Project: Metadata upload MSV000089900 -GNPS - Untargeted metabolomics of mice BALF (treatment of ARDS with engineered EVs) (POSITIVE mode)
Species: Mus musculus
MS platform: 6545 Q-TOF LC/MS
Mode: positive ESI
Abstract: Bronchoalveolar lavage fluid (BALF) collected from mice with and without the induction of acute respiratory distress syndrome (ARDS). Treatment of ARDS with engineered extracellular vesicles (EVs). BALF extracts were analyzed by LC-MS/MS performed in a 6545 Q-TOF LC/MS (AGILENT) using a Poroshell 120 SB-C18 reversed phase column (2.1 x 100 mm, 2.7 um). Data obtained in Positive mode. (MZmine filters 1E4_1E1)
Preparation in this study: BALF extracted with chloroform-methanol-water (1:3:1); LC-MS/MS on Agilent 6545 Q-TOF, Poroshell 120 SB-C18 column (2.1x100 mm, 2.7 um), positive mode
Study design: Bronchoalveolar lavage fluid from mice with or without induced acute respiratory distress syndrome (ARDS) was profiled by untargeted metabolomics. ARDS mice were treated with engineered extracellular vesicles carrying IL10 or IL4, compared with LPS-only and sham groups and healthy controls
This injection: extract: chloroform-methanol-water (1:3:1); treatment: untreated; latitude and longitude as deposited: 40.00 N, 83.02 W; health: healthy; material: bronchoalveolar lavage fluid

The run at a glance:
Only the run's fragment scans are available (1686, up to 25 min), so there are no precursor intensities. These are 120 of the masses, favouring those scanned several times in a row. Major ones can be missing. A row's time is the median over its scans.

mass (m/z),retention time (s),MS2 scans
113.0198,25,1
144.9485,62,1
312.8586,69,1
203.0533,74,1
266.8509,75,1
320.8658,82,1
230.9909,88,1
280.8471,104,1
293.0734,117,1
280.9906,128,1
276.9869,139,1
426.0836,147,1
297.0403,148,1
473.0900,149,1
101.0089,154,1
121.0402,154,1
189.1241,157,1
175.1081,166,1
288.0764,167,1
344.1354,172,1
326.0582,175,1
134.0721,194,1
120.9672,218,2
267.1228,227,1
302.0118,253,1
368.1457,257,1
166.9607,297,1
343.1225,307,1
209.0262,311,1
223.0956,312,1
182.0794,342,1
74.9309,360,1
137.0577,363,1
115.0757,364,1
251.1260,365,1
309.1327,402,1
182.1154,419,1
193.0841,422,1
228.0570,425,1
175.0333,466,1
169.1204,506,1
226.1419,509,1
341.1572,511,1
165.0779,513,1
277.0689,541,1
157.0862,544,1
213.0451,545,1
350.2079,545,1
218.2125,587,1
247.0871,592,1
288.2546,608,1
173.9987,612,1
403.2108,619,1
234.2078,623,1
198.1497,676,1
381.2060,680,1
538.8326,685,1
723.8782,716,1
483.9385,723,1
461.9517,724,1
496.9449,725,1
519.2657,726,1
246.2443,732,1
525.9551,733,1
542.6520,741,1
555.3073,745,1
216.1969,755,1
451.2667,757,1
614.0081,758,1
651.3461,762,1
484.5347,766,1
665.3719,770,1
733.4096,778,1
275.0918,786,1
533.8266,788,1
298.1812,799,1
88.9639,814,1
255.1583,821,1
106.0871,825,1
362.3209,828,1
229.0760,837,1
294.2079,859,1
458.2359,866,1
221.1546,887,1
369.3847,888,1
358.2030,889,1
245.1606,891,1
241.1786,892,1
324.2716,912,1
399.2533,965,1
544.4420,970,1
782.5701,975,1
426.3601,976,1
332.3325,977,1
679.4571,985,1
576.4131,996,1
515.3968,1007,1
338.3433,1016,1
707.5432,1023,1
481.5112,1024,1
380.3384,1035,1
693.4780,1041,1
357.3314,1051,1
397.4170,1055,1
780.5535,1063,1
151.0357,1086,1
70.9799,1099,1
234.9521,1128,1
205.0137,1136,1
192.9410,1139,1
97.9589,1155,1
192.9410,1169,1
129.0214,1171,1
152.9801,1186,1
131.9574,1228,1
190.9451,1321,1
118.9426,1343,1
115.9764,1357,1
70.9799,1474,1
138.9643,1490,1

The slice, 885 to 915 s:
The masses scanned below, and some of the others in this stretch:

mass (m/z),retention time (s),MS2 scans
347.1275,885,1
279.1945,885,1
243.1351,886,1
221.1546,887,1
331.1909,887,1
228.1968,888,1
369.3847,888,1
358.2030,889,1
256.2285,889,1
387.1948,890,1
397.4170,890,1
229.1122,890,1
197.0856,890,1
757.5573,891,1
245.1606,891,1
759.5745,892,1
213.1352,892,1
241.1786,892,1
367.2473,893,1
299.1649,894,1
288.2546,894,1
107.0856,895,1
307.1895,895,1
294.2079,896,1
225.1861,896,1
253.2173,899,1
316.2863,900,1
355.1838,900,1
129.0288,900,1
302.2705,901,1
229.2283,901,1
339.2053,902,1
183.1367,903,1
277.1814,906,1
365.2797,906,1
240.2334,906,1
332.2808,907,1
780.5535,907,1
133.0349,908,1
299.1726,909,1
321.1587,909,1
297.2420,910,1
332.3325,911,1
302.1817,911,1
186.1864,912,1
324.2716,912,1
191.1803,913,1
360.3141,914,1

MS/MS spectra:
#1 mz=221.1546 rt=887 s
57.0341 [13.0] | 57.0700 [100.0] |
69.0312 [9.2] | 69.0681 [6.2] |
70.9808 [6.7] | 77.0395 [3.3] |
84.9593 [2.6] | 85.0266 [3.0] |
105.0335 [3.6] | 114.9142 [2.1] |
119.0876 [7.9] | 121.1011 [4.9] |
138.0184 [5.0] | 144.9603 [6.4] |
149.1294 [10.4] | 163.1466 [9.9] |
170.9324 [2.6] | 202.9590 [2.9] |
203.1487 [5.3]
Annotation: The ion is C14H21O2+. Estimated probability 0.97.
Peak assignments: 57.0341 C3H5O+ loss of C11H16O; 57.0700 C4H9+ loss of C10H12O2; 121.1011 C9H13+ loss of C5H8O2

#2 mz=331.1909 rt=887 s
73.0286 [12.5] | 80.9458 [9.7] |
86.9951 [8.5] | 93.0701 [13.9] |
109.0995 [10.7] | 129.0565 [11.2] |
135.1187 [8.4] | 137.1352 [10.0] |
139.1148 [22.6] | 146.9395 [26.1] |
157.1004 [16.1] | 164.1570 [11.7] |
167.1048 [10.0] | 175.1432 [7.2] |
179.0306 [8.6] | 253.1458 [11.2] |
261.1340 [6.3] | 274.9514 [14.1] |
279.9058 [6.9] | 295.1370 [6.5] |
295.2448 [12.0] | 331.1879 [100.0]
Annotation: Unassigned.

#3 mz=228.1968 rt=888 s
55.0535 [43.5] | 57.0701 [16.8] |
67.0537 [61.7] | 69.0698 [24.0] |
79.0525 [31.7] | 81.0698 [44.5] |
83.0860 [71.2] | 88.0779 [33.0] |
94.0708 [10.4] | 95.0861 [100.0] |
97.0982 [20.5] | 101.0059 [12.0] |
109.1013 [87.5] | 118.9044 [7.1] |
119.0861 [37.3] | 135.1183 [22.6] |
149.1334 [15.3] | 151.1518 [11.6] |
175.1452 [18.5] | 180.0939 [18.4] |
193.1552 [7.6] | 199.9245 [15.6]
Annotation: The ion is C13H26NO2+. Estimated probability 1.00.
Peak assignments: 55.0535 C4H7+ loss of C9H19NO2; 57.0701 C4H9+ loss of C9H17NO2; 67.0537 C5H7+ loss of C8H19NO2; 69.0698 C5H9+ loss of C8H17NO2; 81.0698 C6H9+ loss of C7H17NO2; 83.0860 C6H11+ loss of C7H15NO2; 95.0861 C7H11+ loss of C6H15NO2; 109.1013 C8H13+ loss of C5H13NO2; 119.0861 C9H11+; 149.1334 C11H17+

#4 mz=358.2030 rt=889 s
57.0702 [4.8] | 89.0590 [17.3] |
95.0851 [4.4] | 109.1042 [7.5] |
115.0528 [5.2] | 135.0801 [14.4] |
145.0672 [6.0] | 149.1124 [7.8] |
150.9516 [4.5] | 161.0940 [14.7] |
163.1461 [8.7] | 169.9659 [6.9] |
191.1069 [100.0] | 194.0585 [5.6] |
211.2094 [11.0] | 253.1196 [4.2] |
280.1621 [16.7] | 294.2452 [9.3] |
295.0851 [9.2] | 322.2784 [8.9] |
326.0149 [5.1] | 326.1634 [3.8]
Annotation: The ion is C21H28NO4+. Estimated probability 0.99.
Peak assignments: 57.0702 C4H9+; 95.0851 C7H11+; 135.0801 C9H11O+; 191.1069 C12H15O2+ loss of C9H13NO2

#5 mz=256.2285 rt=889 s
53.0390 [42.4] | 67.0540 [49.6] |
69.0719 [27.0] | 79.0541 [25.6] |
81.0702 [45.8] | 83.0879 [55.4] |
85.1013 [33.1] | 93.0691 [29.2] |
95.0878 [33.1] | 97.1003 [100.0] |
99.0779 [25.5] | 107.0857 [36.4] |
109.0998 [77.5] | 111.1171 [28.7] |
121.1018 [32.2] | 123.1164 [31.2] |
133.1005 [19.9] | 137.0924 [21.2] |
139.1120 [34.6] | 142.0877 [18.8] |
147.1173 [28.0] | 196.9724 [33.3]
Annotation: Best ion formula, uncertain: C15H30NO2+. A better scan would help confirm this.

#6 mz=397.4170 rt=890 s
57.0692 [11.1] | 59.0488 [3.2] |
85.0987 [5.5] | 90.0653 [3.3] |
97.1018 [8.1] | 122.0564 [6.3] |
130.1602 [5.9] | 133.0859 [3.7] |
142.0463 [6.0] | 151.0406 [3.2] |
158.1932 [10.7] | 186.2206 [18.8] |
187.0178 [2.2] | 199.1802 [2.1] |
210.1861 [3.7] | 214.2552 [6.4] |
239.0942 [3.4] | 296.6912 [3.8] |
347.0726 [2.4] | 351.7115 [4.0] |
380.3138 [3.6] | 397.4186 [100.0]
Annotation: Unassigned.

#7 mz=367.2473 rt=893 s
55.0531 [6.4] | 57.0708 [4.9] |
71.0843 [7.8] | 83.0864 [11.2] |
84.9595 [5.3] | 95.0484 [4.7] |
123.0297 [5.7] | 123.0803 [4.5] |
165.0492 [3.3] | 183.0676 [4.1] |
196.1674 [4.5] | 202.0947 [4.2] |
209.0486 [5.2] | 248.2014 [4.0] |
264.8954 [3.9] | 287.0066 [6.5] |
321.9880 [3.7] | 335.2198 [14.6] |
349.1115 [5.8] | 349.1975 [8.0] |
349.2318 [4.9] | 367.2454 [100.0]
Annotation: Best ion formula, uncertain: C19H36NaO5+.

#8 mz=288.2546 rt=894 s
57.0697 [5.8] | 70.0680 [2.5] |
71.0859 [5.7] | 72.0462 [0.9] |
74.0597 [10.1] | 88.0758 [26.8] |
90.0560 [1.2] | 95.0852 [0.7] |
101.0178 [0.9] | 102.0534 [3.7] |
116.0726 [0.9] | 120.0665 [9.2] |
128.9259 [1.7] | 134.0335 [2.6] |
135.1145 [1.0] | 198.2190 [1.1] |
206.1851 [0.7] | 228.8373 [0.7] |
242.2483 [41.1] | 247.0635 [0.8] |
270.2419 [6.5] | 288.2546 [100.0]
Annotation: C16H34NO3+; most likely C16H33NO3 as [M+H]+. No structure assigned. Estimated probability 0.94.
Structure candidates for C16H33NO3 [M+H]+, most likely first: 0.25 2-[dodecyl(2-hydroxyethyl)amino]acetic acid, CCCCCCCCCCCCN(CCO)CC(=O)O; 0.75 none of these
Peak assignments: 57.0697 C4H9+; 71.0859 C5H11+; 74.0597 C3H8NO+; 88.0758 C4H10NO+; 120.0665 C4H10NO3+ loss of C12H24; 242.2483 C15H32NO+ loss of CH2O2; 288.2546 precursor

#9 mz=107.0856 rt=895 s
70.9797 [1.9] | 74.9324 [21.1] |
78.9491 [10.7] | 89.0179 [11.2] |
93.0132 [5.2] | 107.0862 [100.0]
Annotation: Best ion formula, uncertain: C8H11+.

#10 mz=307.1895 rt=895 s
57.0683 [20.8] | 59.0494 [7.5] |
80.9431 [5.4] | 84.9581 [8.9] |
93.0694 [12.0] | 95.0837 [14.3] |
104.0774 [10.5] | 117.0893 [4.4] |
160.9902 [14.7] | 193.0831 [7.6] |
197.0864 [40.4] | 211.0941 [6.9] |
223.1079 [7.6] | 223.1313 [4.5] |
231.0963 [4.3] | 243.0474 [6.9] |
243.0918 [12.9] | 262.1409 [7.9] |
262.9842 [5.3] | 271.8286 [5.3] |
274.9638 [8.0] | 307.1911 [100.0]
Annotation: No confident match or formula.

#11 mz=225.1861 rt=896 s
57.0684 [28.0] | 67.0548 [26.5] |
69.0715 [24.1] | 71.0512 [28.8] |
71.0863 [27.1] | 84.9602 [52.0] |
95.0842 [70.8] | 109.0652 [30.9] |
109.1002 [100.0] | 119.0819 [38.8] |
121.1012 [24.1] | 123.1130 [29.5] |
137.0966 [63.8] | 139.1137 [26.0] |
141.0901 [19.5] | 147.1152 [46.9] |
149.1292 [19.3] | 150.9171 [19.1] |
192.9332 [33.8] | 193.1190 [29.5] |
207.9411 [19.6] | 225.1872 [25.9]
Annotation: The ion is C14H25O2+.

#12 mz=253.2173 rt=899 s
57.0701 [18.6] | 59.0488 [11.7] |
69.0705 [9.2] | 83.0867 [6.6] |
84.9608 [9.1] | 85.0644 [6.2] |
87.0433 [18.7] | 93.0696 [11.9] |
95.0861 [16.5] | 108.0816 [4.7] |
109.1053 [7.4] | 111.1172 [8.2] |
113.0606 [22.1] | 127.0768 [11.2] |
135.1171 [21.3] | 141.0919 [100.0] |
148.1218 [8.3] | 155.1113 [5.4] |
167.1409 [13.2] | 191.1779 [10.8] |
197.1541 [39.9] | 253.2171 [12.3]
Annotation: The ion is C16H29O2+. Estimated probability 0.98.
Peak assignments: 57.0701 C4H9+ loss of C12H20O2; 59.0488 C3H7O+ loss of C13H22O; 69.0705 C5H9+ loss of C11H20O2; 83.0867 C6H11+ loss of C10H18O2; 85.0644 C5H9O+ loss of C11H20O; 87.0433 C4H7O2+ loss of C12H22; 93.0696 C7H9+ loss of C9H20O2; 95.0861 C7H11+ loss of C9H18O2; 111.1172 C8H15+ loss of C8H14O2; 113.0606 C6H9O2+ loss of C10H20; 135.1171 C10H15+ loss of C6H14O2; 141.0919 C8H13O2+ loss of C8H16; 197.1541 C12H21O2+ loss of C4H8; 253.2171 precursor

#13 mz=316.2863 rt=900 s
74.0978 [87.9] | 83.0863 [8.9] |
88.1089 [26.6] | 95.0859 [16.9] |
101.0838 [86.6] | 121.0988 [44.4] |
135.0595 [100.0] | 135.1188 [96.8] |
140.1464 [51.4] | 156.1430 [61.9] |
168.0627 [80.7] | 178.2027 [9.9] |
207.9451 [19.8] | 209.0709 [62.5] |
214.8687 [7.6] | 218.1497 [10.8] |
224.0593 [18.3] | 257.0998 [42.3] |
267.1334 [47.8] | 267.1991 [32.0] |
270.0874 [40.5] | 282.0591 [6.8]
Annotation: Unassigned.

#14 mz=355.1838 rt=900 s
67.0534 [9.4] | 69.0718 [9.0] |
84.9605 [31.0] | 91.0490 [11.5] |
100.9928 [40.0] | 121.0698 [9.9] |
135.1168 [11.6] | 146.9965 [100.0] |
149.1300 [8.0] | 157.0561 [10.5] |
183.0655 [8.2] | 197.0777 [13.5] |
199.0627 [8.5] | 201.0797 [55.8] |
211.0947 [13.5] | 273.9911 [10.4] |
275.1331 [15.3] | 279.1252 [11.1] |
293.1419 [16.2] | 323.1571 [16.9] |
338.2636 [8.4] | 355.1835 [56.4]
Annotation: Precursor loses CH4O to 323.1571.

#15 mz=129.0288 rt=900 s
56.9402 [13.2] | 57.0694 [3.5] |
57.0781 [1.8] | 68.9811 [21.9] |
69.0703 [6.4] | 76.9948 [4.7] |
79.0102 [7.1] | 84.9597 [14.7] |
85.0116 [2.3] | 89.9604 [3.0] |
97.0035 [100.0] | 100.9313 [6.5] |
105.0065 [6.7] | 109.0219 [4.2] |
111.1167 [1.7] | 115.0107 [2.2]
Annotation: Likely inorganic or metal-containing ion. A better scan would help confirm this. Estimated probability 0.78.

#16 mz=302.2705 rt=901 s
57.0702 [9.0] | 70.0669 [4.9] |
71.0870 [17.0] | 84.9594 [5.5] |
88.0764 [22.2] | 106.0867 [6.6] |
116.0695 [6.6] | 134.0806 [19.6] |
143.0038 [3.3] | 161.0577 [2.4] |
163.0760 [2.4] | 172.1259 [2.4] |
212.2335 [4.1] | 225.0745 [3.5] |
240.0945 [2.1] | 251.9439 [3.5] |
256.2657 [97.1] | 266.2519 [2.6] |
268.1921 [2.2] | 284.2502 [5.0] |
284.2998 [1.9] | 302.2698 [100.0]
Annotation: The ion is C17H36NO3+. A better scan would help confirm this.

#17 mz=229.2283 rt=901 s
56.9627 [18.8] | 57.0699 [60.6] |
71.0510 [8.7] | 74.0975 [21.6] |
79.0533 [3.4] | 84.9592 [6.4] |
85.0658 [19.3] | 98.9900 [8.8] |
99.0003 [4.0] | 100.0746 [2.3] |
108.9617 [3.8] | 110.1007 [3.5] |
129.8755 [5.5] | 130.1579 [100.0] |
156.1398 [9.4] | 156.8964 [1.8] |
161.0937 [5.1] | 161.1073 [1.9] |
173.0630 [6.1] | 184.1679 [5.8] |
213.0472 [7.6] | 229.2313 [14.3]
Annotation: The ion is C13H29N2O+. A better scan would help confirm this.

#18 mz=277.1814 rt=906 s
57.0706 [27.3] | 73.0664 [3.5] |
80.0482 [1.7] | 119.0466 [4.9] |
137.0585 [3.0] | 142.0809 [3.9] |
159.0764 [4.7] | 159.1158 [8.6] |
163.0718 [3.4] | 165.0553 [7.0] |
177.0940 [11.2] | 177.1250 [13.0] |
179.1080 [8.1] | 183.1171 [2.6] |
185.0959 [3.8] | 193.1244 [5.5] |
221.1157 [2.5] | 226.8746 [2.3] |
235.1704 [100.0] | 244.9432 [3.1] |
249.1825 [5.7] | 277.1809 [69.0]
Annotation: C17H25O3+; most likely C17H24O3 as [M+H]+. No structure assigned. A better scan would help confirm this. Estimated probability 0.75.
Peak assignments: 57.0706 C4H9+; 165.0553 C9H9O3+ loss of C8H16; 235.1704 C15H23O2+ loss of C2H2O; 277.1809 precursor

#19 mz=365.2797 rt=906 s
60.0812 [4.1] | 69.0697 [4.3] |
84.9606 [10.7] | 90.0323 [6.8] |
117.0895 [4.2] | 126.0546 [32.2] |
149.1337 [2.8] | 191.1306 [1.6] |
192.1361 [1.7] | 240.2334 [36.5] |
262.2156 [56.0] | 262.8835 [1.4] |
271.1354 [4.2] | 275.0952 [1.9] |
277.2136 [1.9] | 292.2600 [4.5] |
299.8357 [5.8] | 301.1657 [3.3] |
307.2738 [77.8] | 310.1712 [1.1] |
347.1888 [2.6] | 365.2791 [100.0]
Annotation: Lauramidopropyl betaine, CCCCCCCCCCCC(=O)NCCC[N+](C)(C)CC(=O)[O-] or a close isomer (C19H38N2O3, [M+Na]+). Estimated probability 0.91. Class: Carboxylic acids and derivatives.
Peak assignments: 60.0812 C3H10N+; 69.0697 C5H9+; 90.0323 C4H5NNa+; 126.0546 C6H8NO2+; 240.2334 C15H30NO+ loss of C4H8NNaO2; 262.2156 C15H29NNaO+ loss of C4H9NO2; 365.2791 precursor

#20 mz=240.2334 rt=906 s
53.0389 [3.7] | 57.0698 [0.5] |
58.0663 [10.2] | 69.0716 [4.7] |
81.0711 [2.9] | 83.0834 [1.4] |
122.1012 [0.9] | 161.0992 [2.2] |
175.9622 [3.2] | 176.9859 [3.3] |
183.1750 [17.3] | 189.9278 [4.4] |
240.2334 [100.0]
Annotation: Best ion formula, uncertain: C15H30NO+.

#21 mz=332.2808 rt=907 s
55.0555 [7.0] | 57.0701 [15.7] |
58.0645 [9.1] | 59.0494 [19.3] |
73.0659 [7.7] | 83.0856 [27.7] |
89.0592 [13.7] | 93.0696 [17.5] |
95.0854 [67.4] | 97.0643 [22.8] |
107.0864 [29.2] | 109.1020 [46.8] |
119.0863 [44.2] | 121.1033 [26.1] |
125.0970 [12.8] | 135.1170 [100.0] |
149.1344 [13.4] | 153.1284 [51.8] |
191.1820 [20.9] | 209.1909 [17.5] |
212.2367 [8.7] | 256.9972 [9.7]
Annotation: C18H38NO4+; most likely C18H34O4 as [M+NH4]+. No structure assigned. Estimated probability 0.86.
Structure candidates for C18H34O4 [M+NH4]+, most likely first: 0.29 CC(C)CC(C)(C#CC(C)(CC(C)C)OCCO)OCCO; 0.71 none of these
Peak assignments: 57.0701 C4H9+; 59.0494 C3H7O+; 73.0659 C4H9O+; 83.0856 C6H11+; 93.0696 C7H9+; 95.0854 C7H11+; 97.0643 C6H9O+; 107.0864 C8H11+; 109.1020 C8H13+; 119.0863 C9H11+; 125.0970 C8H13O+; 135.1170 C10H15+; 153.1284 C10H17O+; 212.2367 C14H30N+ loss of C4H8O4

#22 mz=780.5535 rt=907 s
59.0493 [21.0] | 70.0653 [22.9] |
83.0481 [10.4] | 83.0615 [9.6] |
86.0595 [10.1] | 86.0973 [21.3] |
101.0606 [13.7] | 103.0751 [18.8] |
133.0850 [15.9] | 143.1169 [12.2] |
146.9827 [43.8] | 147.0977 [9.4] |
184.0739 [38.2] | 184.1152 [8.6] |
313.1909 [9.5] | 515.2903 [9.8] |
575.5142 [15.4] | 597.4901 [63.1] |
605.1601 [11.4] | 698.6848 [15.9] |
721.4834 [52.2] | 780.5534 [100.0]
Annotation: C42H80NNaO8P+; most likely C42H80NO8P as [M+Na]+. No structure assigned. Estimated probability 0.89.
Peak assignments: 59.0493 C3H7O+; 70.0653 C4H8N+; 86.0595 C4H8NO+; 86.0973 C5H12N+; 101.0606 C5H9O2+; 103.0751 C5H11O2+; 146.9827 C2H5NaO4P+; 313.1909 C15H31NaO3P+; 597.4901 C39H65O4+; 780.5534 precursor

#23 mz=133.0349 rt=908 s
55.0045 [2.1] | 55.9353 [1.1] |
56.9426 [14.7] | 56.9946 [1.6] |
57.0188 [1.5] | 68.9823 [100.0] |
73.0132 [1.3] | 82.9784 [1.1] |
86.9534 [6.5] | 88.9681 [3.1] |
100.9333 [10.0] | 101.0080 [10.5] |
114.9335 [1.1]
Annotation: Probably not a sample metabolite as such: magnesium adduct ion, MgC3H9O4+. Estimated probability 0.74.

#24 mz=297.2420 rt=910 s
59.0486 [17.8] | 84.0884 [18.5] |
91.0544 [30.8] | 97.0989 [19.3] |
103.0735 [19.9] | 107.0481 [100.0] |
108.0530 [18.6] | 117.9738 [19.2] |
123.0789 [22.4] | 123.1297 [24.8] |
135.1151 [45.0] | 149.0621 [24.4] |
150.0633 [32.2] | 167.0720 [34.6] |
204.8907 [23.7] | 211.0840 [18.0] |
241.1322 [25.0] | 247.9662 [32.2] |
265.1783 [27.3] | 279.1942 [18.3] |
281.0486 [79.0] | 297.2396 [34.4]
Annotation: Not annotated.

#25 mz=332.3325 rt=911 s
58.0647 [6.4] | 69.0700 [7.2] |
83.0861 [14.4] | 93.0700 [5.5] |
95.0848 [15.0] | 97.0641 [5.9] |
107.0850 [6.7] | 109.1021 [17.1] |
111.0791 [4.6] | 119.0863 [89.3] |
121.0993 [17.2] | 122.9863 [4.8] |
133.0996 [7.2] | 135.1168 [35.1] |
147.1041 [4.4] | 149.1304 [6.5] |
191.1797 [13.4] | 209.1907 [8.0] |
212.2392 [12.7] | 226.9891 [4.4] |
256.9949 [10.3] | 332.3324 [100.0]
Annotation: C23H42N+; most likely C23H42N as [M]+. No structure assigned. Estimated probability 0.94.
Structure candidates for C23H42N [M]+, most likely first: 0.48 dodecyl-[(4-ethylphenyl)methyl]-dimethylazanium, CCCCCCCCCCCC[N+](C)(C)Cc1ccc(CC)cc1; 0.52 none of these
Peak assignments: 58.0647 C3H8N+; 69.0700 C5H9+; 83.0861 C6H11+; 93.0700 C7H9+; 95.0848 C7H11+; 107.0850 C8H11+; 109.1021 C8H13+; 119.0863 C9H11+; 135.1168 C10H15+ loss of C13H27N; 191.1797 C14H23+ loss of C9H19N; 332.3324 precursor

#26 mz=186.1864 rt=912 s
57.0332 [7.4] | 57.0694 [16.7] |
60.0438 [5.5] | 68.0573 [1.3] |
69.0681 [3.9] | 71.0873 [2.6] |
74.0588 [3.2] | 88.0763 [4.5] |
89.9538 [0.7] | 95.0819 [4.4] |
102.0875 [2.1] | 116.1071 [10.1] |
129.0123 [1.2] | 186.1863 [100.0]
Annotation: C11H24NO+; most likely C11H23NO as [M+H]+. No structure assigned. Estimated probability 0.89.
Structure candidates for C11H23NO [M+H]+, most likely first: 0.05 N-ethylnonanamide, CCCCCCCCC(=O)NCC; 0.04 N-nonylacetamide, CCCCCCCCCNC(C)=O; 0.03 N-(6-methyloctyl)acetamide, CCC(C)CCCCCNC(C)=O (in silico); 0.88 none of these
Peak assignments: 57.0332 C3H5O+ loss of C8H19N; 57.0694 C4H9+ loss of C7H15NO; 60.0438 C2H6NO+ loss of C9H18; 88.0763 C4H10NO+ loss of C7H14; 116.1071 C6H14NO+ loss of C5H10; 186.1863 precursor

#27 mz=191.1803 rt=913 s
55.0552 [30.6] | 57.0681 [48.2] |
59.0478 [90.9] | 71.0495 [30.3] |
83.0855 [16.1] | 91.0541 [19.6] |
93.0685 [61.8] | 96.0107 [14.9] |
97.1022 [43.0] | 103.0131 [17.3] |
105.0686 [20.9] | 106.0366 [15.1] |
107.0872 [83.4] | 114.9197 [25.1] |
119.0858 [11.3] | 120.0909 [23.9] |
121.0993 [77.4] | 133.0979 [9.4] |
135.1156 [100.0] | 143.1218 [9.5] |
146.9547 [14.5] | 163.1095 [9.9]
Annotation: The ion is C14H23+. Some main peaks are unassigned, so the spectrum may be mixed.

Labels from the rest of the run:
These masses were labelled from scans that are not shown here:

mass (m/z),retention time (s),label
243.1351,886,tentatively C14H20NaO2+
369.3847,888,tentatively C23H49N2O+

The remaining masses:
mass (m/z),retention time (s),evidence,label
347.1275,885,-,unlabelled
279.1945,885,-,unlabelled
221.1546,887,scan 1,C14H21O2+
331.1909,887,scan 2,unlabelled
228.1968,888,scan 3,C13H26NO2+
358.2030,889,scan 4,C21H28NO4+
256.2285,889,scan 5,tentatively C15H30NO2+
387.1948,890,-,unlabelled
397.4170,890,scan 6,unlabelled
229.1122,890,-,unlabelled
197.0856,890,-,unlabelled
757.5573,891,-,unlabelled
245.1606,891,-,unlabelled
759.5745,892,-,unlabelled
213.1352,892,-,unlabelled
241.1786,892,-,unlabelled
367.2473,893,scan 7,tentatively C19H36NaO5+
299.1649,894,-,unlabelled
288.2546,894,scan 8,probably C16H33NO3 [M+H]+
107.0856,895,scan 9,tentatively C8H11+
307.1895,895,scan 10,unlabelled
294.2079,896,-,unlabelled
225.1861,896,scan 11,probably C14H25O2+
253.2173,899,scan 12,C16H29O2+
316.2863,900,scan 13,unlabelled
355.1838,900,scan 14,unlabelled
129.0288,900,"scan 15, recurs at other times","probably an inorganic or metal-containing ion (perhaps background, or a peak's tail)"
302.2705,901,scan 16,probably C17H36NO3+
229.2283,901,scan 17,probably C13H29N2O+
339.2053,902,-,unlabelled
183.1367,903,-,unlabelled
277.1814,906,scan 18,probably C17H24O3 [M+H]+
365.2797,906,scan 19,"Lauramidopropyl betaine or an isomer, C19H38N2O3 [M+Na]+, usually a lab contaminant"
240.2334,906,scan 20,tentatively C15H30NO+
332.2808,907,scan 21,probably C18H34O4 [M+NH4]+
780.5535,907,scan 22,probably C42H80NO8P [M+Na]+
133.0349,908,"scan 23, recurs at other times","probably a magnesium adduct ion (perhaps background, or a peak's tail)"
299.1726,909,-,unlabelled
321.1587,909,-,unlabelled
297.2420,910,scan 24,unlabelled
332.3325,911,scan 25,probably C23H42N [M]+
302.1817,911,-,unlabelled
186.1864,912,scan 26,probably C11H23NO [M+H]+
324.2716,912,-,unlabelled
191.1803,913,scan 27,probably C14H23+ (the spectrum may be mixed)
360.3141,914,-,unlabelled